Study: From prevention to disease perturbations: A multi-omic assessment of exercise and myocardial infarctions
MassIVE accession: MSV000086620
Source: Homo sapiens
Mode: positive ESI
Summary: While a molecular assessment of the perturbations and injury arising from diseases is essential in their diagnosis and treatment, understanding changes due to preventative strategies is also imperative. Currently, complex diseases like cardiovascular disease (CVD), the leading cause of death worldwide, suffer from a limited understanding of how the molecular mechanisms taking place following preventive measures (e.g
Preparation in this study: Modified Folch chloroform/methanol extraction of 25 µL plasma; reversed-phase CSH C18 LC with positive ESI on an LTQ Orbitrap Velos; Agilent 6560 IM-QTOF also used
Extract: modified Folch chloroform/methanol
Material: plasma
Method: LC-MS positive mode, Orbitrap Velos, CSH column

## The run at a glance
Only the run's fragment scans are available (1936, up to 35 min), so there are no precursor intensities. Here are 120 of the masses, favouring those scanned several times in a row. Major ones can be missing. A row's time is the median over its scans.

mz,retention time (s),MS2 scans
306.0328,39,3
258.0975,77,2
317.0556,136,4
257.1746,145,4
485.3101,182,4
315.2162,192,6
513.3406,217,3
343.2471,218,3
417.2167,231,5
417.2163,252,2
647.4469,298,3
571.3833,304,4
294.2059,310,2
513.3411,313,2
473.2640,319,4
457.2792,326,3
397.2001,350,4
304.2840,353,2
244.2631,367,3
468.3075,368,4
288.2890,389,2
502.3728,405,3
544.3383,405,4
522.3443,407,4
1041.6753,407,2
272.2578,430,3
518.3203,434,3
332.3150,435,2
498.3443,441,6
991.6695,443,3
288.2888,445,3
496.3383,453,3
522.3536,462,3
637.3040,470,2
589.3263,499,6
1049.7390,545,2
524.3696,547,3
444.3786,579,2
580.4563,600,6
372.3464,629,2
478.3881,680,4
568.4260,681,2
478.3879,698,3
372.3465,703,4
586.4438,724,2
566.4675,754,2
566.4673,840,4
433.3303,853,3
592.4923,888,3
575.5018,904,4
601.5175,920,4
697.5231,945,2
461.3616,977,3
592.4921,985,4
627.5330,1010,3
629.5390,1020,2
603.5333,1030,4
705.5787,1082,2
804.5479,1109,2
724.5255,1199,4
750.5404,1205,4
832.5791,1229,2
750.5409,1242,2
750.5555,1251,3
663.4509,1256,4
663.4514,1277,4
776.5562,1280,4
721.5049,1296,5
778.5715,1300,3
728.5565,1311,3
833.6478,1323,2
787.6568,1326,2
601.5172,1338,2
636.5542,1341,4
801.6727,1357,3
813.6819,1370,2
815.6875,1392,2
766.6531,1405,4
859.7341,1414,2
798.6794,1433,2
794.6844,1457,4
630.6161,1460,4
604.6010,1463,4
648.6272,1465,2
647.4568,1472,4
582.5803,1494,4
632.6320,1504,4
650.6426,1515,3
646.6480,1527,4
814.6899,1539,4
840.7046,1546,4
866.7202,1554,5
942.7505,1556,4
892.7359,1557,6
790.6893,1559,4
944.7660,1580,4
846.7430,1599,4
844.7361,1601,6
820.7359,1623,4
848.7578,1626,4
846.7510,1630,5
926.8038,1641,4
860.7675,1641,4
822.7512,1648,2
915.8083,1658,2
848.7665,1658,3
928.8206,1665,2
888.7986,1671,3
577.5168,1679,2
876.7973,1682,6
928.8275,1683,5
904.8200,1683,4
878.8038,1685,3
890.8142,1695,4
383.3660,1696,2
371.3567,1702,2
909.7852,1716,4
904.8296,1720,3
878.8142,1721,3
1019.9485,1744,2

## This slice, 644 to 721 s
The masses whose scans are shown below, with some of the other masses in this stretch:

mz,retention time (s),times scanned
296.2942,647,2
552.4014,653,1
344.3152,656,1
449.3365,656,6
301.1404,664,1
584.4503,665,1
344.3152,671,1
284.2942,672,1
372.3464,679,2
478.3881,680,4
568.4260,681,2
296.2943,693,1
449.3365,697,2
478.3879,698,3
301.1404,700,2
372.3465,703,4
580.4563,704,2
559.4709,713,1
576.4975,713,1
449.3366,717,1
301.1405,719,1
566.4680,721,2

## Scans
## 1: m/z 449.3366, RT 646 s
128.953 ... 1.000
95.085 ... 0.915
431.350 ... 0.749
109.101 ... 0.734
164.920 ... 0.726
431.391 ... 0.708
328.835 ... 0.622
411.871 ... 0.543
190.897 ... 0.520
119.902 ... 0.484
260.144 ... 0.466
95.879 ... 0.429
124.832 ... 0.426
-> Tentative composition C26H45N2O4+. This scan alone may not settle the call.

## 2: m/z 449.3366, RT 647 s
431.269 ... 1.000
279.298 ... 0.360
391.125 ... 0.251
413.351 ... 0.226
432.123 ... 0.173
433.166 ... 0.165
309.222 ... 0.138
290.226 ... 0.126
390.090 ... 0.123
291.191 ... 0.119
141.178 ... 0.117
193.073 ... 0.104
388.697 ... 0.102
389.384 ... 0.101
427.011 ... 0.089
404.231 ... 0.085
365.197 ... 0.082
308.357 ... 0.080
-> Tentative composition C26H45N2O4+. This scan alone may not settle the call. Some main peaks are unassigned, so the spectrum may be mixed.

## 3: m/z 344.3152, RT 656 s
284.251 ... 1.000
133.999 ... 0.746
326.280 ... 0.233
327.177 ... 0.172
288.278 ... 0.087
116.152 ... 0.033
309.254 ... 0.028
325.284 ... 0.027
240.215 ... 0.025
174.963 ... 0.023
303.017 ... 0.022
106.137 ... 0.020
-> Composition C20H42NO3+; not identified further.

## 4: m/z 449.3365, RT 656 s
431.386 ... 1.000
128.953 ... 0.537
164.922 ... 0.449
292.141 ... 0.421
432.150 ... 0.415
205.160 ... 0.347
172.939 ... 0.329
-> Tentative composition C26H45N2O4+. This scan alone may not settle the call.

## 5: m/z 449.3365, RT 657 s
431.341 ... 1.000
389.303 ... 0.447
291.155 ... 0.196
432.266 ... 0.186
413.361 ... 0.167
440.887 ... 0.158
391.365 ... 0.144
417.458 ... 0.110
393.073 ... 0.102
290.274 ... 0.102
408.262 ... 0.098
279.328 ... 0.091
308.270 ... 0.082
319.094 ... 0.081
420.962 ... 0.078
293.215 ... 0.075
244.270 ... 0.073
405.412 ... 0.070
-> Tentative composition C26H45N2O4+. This scan alone may not settle the call. Some main peaks are unassigned, so the spectrum may be mixed.

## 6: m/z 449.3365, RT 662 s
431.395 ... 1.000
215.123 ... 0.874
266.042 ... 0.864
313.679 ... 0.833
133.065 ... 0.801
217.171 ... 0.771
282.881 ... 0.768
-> Tentative composition C26H45N2O4+. This scan alone may not settle the call.

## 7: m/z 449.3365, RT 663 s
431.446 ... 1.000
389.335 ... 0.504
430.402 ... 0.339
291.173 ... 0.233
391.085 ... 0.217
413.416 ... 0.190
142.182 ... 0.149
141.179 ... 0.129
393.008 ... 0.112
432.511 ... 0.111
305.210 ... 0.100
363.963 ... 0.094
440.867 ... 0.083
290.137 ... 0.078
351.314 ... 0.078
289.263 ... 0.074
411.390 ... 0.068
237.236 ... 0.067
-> Tentative composition C26H45N2O4+. This scan alone may not settle the call. Some main peaks are unassigned, so the spectrum may be mixed.

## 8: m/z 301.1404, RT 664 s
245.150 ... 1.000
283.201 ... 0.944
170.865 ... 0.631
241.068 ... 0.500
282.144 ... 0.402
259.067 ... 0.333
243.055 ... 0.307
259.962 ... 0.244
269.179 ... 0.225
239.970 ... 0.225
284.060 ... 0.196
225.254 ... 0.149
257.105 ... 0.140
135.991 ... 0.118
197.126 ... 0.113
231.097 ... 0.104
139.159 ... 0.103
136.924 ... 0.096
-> Tentative composition C16H22NaO4+.

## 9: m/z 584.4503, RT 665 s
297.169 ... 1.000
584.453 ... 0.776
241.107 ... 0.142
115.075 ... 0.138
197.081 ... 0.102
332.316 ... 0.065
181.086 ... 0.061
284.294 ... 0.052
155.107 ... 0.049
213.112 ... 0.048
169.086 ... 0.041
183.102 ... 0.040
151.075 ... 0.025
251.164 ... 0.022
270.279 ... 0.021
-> Tentative composition C33H62NO7+. (p = 0.89).
Fragment ions:
  584.453 precursor
  332.316 C19H42NO3+
  297.169 C16H25O5+
  284.294 C18H38NO+
  241.107 C12H17O5+
  213.112 C11H17O4+
  197.081 C10H13O4+
  181.086 C10H13O3+
  169.086 C9H13O3+
  155.107 C9H15O2+
  115.075 C6H11O2+

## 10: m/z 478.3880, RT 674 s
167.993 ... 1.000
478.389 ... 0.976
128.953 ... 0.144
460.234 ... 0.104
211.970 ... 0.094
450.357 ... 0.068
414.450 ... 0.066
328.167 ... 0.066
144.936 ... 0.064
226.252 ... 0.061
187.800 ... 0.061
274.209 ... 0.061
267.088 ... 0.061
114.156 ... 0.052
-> Tentative composition C29H52NO4+. This scan alone may not settle the call.

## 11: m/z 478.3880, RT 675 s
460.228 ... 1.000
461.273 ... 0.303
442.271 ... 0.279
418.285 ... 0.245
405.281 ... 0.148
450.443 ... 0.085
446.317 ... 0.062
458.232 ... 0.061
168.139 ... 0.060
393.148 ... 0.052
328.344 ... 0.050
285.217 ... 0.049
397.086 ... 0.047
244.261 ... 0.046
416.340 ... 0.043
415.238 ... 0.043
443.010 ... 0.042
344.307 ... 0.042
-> Composition C29H52NO4+; not identified further. This scan alone may not settle the call. Some main peaks are unassigned, so the spectrum may be mixed.

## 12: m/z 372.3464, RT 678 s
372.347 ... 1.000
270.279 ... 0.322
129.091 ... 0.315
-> Composition C22H46NO3+; not identified further. This scan alone may not settle the call. (p = 0.91).
Fragment ions:
  372.347 precursor
  270.279 C17H36NO+
  129.091 C7H13O2+

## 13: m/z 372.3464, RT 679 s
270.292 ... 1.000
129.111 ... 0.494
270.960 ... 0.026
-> Tentative composition C22H46NO3+. This scan alone may not settle the call. (p = 0.82)

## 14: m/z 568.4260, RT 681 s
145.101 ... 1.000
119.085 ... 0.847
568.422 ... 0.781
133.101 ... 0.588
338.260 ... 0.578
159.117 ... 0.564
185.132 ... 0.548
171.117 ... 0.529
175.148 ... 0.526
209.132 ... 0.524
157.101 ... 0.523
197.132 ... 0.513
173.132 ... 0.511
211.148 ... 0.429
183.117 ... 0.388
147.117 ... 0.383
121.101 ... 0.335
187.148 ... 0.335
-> Small ions: 173.132 C13H17+, 171.117 C13H15+, 159.117 C12H15+, 157.101 C12H13+, 147.117 C11H15+, 145.101 C11H13+, 133.101 C10H13+, 121.101 C9H13+, 119.085 C9H11+. Tentative formulas, best first: C36H59NO2P+ 0.17.

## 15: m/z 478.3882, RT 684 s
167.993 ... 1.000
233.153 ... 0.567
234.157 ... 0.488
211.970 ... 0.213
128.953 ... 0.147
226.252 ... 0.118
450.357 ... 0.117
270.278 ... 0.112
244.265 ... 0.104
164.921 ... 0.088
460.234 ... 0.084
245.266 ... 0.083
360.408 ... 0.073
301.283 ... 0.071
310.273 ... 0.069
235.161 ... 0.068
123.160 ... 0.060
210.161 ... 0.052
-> Tentative composition C29H52NO4+. This scan alone may not settle the call.

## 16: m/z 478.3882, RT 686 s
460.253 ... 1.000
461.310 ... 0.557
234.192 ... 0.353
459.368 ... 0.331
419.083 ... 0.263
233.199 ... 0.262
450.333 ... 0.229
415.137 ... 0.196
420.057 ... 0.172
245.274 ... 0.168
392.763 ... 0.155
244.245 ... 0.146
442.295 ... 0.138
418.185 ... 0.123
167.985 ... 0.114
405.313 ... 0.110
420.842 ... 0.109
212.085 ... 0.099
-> Tentative composition C29H52NO4+. This scan alone may not settle the call. Some main peaks are unassigned, so the spectrum may be mixed.

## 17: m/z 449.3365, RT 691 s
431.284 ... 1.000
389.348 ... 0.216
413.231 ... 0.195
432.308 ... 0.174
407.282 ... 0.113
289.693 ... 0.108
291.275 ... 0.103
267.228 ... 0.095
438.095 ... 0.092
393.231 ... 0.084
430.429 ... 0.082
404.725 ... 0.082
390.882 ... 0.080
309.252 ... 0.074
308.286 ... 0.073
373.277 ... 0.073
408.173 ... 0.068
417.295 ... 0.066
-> Tentative composition C26H45N2O4+. This scan alone may not settle the call. Some main peaks are unassigned, so the spectrum may be mixed.

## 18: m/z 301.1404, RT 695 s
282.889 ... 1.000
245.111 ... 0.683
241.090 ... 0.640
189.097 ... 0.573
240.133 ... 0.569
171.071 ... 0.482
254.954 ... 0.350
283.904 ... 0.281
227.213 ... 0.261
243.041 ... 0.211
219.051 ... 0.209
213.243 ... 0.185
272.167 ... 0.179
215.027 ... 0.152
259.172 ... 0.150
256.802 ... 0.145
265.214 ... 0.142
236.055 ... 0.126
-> Tentative composition C16H22NaO4+.

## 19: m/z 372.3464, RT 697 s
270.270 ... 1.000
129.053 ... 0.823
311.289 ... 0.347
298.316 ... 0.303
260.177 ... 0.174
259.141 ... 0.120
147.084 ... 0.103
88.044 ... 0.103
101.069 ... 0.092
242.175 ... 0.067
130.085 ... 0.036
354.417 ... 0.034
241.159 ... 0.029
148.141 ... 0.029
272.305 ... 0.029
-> Tentative composition C22H46NO3+. This scan alone may not settle the call. Some main peaks are unassigned, so the spectrum may be mixed.

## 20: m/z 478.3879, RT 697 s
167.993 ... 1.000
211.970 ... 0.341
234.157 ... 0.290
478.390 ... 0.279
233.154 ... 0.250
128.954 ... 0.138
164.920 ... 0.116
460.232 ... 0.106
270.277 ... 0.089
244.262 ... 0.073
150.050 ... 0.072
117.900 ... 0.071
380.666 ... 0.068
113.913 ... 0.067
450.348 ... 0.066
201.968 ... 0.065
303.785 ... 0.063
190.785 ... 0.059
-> Tentative composition C29H52NO4+. This scan alone may not settle the call. Some main peaks are unassigned, so the spectrum may be mixed.

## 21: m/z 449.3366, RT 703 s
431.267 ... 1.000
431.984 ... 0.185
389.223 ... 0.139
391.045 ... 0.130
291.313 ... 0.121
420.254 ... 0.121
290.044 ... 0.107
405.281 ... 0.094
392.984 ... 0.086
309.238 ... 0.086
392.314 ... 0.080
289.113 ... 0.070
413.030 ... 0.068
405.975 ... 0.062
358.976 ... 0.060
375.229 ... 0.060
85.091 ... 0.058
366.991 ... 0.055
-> Tentative composition C26H45N2O4+. This scan alone may not settle the call. Some main peaks are unassigned, so the spectrum may be mixed.

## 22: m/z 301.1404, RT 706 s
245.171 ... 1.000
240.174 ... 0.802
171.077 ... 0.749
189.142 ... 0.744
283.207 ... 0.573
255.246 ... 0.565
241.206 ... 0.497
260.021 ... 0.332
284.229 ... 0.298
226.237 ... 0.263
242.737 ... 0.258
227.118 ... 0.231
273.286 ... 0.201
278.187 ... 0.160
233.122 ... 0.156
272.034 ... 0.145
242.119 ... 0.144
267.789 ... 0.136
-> Composition C16H22NaO4+; not identified further. This scan alone may not settle the call.

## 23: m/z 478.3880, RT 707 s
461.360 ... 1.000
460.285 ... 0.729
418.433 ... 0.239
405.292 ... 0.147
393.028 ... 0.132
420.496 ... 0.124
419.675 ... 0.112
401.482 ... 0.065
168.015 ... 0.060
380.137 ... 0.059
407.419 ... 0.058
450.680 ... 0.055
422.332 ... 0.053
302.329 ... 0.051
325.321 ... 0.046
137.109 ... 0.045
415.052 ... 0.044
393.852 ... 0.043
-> Tentative composition C29H52NO4+. Some main peaks are unassigned, so the spectrum may be mixed.

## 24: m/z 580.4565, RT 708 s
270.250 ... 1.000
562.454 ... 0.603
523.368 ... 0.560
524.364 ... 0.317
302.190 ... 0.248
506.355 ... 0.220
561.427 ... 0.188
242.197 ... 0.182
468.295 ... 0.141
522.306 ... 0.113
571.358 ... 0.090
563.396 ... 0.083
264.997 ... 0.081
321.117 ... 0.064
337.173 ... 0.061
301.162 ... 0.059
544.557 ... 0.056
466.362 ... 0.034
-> Tentative composition C34H62NO6+. This scan alone may not settle the call. Some main peaks are unassigned, so the spectrum may be mixed.

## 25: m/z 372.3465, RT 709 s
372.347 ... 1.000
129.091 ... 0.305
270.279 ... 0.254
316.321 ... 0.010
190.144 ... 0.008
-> Tentative composition C22H46NO3+. This scan alone may not settle the call. (p = 0.77).
Fragment ions:
  372.347 precursor
  270.279 C17H36NO+
  129.091 C7H13O2+

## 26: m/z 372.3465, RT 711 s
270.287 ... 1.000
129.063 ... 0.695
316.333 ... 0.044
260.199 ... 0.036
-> Tentative composition C22H46NO3+. This scan alone may not settle the call. Some main peaks are unassigned, so the spectrum may be mixed.

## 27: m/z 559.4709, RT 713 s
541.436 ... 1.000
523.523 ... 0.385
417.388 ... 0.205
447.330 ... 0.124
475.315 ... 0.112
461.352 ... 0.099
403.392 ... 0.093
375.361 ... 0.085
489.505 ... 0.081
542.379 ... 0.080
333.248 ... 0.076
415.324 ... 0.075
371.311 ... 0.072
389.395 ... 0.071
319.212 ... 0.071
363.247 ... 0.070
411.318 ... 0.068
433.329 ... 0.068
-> Tentative composition C36H63O4+. Another ion of the same compound would help confirm this. Some main peaks are unassigned, so the spectrum may be mixed.

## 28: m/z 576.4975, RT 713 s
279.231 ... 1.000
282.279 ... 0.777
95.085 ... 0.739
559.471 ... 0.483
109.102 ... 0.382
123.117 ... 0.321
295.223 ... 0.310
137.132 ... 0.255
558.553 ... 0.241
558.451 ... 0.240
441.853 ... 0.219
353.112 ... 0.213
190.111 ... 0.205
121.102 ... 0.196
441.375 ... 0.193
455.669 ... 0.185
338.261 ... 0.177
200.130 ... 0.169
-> Tentative composition C36H66NO4+. (p = 0.90).
Fragment ions:
  559.471 C36H63O4+
  282.279 C18H36NO+
  279.231 C18H31O2+
  137.132 C10H17+
  123.117 C9H15+
  121.102 C9H13+
  109.102 C8H13+
  95.085 C7H11+

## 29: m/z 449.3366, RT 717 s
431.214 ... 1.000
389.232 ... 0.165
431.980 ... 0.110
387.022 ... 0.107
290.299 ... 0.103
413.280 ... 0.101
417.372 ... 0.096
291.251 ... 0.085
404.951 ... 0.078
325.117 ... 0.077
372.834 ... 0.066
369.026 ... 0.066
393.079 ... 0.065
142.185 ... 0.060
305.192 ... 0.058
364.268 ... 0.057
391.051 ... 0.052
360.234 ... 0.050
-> Tentative composition C26H45N2O4+. This scan alone may not settle the call. Some main peaks are unassigned, so the spectrum may be mixed.

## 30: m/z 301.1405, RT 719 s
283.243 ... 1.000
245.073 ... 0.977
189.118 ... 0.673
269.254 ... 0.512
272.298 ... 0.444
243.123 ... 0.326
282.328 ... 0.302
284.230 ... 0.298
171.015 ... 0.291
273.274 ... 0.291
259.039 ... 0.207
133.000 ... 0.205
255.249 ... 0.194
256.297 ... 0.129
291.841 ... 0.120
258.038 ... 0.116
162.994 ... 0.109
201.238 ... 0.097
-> Composition C16H22NaO4+; not identified further. This scan alone may not settle the call.

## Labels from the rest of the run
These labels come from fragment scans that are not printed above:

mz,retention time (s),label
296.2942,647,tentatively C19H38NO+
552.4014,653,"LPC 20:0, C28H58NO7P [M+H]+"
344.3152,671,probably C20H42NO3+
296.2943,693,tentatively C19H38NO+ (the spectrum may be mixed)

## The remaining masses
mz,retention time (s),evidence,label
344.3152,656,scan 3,probably C20H42NO3+
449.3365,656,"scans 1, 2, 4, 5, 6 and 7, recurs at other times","tentatively C26H45N2O4+ (perhaps background, or a peak's tail)"
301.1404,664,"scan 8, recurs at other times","tentatively C16H22NaO4+ (perhaps background, or a peak's tail)"
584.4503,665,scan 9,tentatively C33H62NO7+
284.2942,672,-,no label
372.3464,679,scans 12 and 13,probably C22H46NO3+
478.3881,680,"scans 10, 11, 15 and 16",tentatively C29H52NO4+
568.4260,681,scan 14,no label
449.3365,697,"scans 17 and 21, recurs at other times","tentatively C26H45N2O4+ (the spectrum may be mixed) (perhaps background, or a peak's tail)"
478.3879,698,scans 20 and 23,tentatively C29H52NO4+ (the spectrum may be mixed)
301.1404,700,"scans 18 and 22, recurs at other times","tentatively C16H22NaO4+ (perhaps background, or a peak's tail)"
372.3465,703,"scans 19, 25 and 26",tentatively C22H46NO3+ (the spectrum may be mixed)
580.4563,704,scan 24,tentatively C34H62NO6+ (the spectrum may be mixed)
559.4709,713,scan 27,tentatively C36H63O4+ (the spectrum may be mixed)
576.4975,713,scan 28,tentatively C36H66NO4+
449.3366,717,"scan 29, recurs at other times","tentatively C26H45N2O4+ (the spectrum may be mixed) (perhaps background, or a peak's tail)"
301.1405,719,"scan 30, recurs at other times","probably C16H22NaO4+ (perhaps background, or a peak's tail)"
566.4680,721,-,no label